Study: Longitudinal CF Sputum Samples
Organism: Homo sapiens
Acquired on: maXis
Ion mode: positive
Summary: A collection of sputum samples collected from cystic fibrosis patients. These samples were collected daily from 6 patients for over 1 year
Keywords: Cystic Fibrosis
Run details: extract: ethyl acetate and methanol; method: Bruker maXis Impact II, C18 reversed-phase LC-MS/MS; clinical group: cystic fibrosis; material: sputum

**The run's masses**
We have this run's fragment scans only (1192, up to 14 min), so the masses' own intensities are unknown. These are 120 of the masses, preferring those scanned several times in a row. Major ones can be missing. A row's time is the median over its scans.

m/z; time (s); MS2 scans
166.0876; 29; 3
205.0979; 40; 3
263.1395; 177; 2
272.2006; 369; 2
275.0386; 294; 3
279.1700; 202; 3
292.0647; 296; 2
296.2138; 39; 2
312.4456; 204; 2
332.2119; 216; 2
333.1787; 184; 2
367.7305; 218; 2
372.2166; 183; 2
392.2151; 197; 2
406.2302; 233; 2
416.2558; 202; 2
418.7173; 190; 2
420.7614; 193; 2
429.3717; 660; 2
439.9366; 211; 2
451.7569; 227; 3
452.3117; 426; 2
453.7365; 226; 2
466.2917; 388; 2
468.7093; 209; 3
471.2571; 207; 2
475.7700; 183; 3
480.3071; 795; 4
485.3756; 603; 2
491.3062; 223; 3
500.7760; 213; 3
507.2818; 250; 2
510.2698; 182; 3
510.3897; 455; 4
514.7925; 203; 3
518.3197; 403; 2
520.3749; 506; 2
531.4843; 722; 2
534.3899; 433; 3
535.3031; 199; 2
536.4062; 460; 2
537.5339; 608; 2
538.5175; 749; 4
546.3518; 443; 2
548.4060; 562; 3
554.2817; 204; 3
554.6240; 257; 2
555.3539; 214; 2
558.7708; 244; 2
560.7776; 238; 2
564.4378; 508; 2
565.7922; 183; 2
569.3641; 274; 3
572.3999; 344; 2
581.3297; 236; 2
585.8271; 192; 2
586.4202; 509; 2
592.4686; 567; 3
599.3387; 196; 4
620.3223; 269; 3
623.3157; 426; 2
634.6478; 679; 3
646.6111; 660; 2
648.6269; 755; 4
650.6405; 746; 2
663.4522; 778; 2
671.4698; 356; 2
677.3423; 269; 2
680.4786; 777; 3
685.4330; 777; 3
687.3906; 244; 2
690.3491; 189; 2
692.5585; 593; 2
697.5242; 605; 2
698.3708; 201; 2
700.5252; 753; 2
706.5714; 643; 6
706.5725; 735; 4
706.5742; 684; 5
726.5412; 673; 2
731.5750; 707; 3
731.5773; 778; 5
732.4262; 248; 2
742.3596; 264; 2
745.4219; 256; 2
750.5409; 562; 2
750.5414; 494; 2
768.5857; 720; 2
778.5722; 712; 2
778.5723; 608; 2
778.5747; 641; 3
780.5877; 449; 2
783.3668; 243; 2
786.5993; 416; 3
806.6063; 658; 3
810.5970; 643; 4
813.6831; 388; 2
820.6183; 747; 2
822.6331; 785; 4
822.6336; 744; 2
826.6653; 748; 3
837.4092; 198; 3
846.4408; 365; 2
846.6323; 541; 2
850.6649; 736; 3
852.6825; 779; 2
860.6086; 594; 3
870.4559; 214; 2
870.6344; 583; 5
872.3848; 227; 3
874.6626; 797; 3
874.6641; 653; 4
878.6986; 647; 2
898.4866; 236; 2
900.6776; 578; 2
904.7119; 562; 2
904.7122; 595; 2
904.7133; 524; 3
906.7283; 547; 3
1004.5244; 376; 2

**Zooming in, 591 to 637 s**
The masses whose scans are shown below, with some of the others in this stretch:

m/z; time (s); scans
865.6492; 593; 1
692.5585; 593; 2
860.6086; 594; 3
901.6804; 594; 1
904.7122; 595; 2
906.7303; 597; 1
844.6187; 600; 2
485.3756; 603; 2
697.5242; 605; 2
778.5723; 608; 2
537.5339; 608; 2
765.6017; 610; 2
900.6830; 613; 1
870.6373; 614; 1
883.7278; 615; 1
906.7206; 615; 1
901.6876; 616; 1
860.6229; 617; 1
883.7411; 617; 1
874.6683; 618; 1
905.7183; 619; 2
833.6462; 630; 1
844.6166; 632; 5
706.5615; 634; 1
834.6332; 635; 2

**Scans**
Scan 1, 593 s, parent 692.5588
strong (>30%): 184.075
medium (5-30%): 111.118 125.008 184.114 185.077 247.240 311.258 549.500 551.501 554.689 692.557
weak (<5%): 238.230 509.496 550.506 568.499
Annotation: [M+H]+ of LPC 30:0, C38H78NO7P. Confidence 0.99.
Peak formulas, by exact mass:
- 311.258 C19H35O3+
- 549.500 C32H70O4P+
- 551.501 C35H67O4+
- 692.557 C38H79NO7P+ (precursor)

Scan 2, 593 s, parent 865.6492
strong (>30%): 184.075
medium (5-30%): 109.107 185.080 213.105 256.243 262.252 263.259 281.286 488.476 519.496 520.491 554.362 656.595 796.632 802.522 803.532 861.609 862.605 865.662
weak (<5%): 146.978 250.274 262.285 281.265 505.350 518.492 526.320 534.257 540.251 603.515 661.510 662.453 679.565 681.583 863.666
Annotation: Likely the lipid PC 42:5 (C50H90NO8P, [M+H]+). What was isolated is the M+1 isotope of that ion. Confidence 0.80.

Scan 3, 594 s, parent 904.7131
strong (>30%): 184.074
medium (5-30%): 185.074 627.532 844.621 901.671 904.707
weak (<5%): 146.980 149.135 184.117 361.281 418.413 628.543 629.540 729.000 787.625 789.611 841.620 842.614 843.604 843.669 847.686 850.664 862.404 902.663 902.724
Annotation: Likely the lipid PC O-46:6 (C54H98NO7P, [M+H]+). This scan alone may not settle the call. Confidence 0.71.
Peak formulas, by exact mass:
- 627.532 C41H71O4+
- 628.543 C37H75NO4P+
- 789.611 C48H86O6P+
- 904.707 C54H99NO7P+ (precursor)

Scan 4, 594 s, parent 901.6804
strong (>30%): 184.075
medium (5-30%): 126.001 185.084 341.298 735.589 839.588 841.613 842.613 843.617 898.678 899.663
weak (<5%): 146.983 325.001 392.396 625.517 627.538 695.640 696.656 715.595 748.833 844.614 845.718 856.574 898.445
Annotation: Tentative composition C54H95NO7P+. What was isolated is the M+1 isotope of that ion. Confidence 0.68.

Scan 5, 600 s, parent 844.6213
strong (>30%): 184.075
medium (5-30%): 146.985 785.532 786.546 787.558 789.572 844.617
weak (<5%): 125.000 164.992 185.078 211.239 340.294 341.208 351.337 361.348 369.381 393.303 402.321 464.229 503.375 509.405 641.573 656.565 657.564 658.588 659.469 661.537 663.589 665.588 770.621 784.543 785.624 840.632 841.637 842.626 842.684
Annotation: Tentative composition C48H88NNaO7P+. Confidence 0.52.
Peak formulas, by exact mass:
- 184.075 C12H10NO+
- 787.558 C45H81NaO7P+ (loss of C3H7N)
- 789.572 C45H83NaO7P+ (loss of C3H5N)
- 844.617 C48H88NNaO7P+ (precursor)

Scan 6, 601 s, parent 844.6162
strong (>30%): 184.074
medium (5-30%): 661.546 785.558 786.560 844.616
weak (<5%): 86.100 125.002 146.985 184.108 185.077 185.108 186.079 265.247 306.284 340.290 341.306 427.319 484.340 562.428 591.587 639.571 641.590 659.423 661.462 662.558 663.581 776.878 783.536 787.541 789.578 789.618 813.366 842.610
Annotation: Lipid: PC O-42:8 (C50H86NO7P, [M+H]+).

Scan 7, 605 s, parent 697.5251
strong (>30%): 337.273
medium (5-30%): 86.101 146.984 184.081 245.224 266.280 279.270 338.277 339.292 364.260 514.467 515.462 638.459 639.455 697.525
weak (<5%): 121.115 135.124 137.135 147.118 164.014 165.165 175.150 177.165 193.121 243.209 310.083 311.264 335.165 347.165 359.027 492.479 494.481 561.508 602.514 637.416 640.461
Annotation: Ion formula C37H75N2NaO6P+; adduct and structure open. Confidence 0.92.
Peak formulas, by exact mass:
- 146.984 C4H4O4P+
- 697.525 C37H75N2NaO6P+ (precursor)

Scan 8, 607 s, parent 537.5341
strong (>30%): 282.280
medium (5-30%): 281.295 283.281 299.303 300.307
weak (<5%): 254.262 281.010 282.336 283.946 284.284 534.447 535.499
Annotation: Ion formula C34H69N2O2+; adduct and structure open. This scan alone may not settle the call.

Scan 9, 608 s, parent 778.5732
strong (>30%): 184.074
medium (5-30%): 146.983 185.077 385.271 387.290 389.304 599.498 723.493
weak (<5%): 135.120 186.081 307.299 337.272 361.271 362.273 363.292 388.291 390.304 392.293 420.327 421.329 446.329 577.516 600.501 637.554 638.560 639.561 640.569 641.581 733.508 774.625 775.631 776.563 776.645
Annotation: C45H81NO7P+; most likely C45H80NO7P as [M+H]+. No structure assigned. Confidence 0.76.
Peak formulas, by exact mass:
- 146.983 C4H4O4P+
- 387.290 C25H39O3+
- 389.304 C25H41O3+
- 577.516 C37H69O4+

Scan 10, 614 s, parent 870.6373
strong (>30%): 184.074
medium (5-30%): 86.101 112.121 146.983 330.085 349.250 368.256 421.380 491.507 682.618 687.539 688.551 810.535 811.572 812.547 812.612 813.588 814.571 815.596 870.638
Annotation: Tentative composition C52H89NO7P+. This scan alone may not settle the call. Confidence 0.72.
Peak formulas, by exact mass:
- 146.983 C4H4O4P+
- 814.571 C48H81NO7P+ (loss of C4H8)
- 870.638 C52H89NO7P+ (precursor)

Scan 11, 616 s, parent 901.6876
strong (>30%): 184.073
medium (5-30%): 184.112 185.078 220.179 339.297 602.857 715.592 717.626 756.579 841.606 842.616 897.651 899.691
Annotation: A weak lead: PC O-46:8, C54H94NO7P, [M+H]+. What was isolated is the M+1 isotope of that ion. Confidence 0.66.

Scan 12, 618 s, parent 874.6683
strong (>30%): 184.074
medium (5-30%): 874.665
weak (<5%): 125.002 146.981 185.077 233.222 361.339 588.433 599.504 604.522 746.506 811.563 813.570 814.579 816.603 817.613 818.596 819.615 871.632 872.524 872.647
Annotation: ether phosphatidylcholine; PC O-44:7; C52H92NO7P; [M+H]+.
Peak formulas, by exact mass:
- 184.074 C5H15NO4P+
- 874.665 C52H93NO7P+ (precursor)

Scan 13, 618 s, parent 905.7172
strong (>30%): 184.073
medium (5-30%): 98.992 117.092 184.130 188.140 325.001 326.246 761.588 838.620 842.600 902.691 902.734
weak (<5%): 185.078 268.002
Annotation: Likely the lipid PC O-46:6 (C54H98NO7P, [M+H]+). What was isolated is the M+1 isotope of that ion. Confidence 0.73.

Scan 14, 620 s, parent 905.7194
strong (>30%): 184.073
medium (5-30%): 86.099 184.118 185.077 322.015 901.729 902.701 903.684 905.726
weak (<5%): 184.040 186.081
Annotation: Likely the lipid PC O-46:6 (C54H98NO7P, [M+H]+). What was isolated is the M+1 isotope of that ion. Confidence 0.72.

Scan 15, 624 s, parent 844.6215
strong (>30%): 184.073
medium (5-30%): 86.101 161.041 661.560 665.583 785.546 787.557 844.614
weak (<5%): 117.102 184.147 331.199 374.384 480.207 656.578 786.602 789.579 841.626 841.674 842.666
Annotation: Tentative composition C48H88NNaO7P+. Confidence 0.52.
Peak formulas, by exact mass:
- 785.546 C45H79NaO7P+ (loss of C3H9N)
- 787.557 C45H81NaO7P+ (loss of C3H7N)
- 844.614 C48H88NNaO7P+ (precursor)

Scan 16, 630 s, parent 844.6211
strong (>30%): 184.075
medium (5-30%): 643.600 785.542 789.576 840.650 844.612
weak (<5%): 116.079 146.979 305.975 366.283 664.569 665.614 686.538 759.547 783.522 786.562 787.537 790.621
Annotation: Tentative composition C48H88NNaO7P+. Confidence 0.52.
Peak formulas, by exact mass:
- 184.075 C12H10NO+
- 785.542 C45H79NaO7P+ (loss of C3H9N)
- 844.612 C48H88NNaO7P+ (precursor)

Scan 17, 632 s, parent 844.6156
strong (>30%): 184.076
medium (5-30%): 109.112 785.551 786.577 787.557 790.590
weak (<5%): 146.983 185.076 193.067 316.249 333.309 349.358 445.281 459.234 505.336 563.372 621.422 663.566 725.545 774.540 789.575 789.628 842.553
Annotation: Tentative composition C48H88NNaO7P+. Confidence 0.86. Likely class: Glycerophospholipids. This scan alone may not settle the call.
Peak formulas, by exact mass:
- 184.076 C12H10NO+
- 316.249 C17H34NO4+
- 787.557 C45H81NaO7P+ (loss of C3H7N)

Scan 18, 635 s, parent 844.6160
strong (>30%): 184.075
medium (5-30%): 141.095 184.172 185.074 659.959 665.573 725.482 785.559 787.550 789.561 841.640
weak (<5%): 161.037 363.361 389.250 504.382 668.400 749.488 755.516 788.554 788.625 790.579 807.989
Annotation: Tentative composition C48H88NNaO7P+. Confidence 0.87. Likely class: Glycerophospholipids. This scan alone may not settle the call.
Peak formulas, by exact mass:
- 184.075 C12H10NO+
- 787.550 C44H79NNaO7P+•

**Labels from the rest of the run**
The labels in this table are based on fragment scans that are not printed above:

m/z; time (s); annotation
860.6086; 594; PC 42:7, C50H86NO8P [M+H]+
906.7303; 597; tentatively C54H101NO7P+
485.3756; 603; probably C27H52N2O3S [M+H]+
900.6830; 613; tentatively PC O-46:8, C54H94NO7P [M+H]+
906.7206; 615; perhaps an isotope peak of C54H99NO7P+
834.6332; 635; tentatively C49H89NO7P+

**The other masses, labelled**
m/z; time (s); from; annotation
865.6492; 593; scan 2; perhaps an isotope peak of C50H91NO8P+
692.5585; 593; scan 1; LPC 30:0, C38H78NO7P [M+H]+
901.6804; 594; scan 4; perhaps an isotope peak of C54H95NO7P+
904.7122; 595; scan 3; likely PC O-46:6, C54H98NO7P [M+H]+
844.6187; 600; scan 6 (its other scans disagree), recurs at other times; PC O-42:8, C50H86NO7P [M+H]+ (perhaps background, or a peak's tail)
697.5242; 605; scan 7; C37H75N2NaO6P+
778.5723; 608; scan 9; probably C45H80NO7P [M+H]+
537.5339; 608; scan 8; probably C34H69N2O2+
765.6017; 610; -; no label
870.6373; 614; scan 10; tentatively C52H89NO7P+
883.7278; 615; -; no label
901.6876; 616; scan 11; perhaps an isotope peak of C54H95NO7P+
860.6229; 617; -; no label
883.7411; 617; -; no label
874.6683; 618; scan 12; PC O-44:7, C52H92NO7P [M+H]+
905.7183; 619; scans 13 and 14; perhaps an isotope peak of C54H99NO7P+
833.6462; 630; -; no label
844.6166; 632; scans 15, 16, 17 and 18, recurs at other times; tentatively C48H88NNaO7P+ (perhaps background, or a peak's tail)
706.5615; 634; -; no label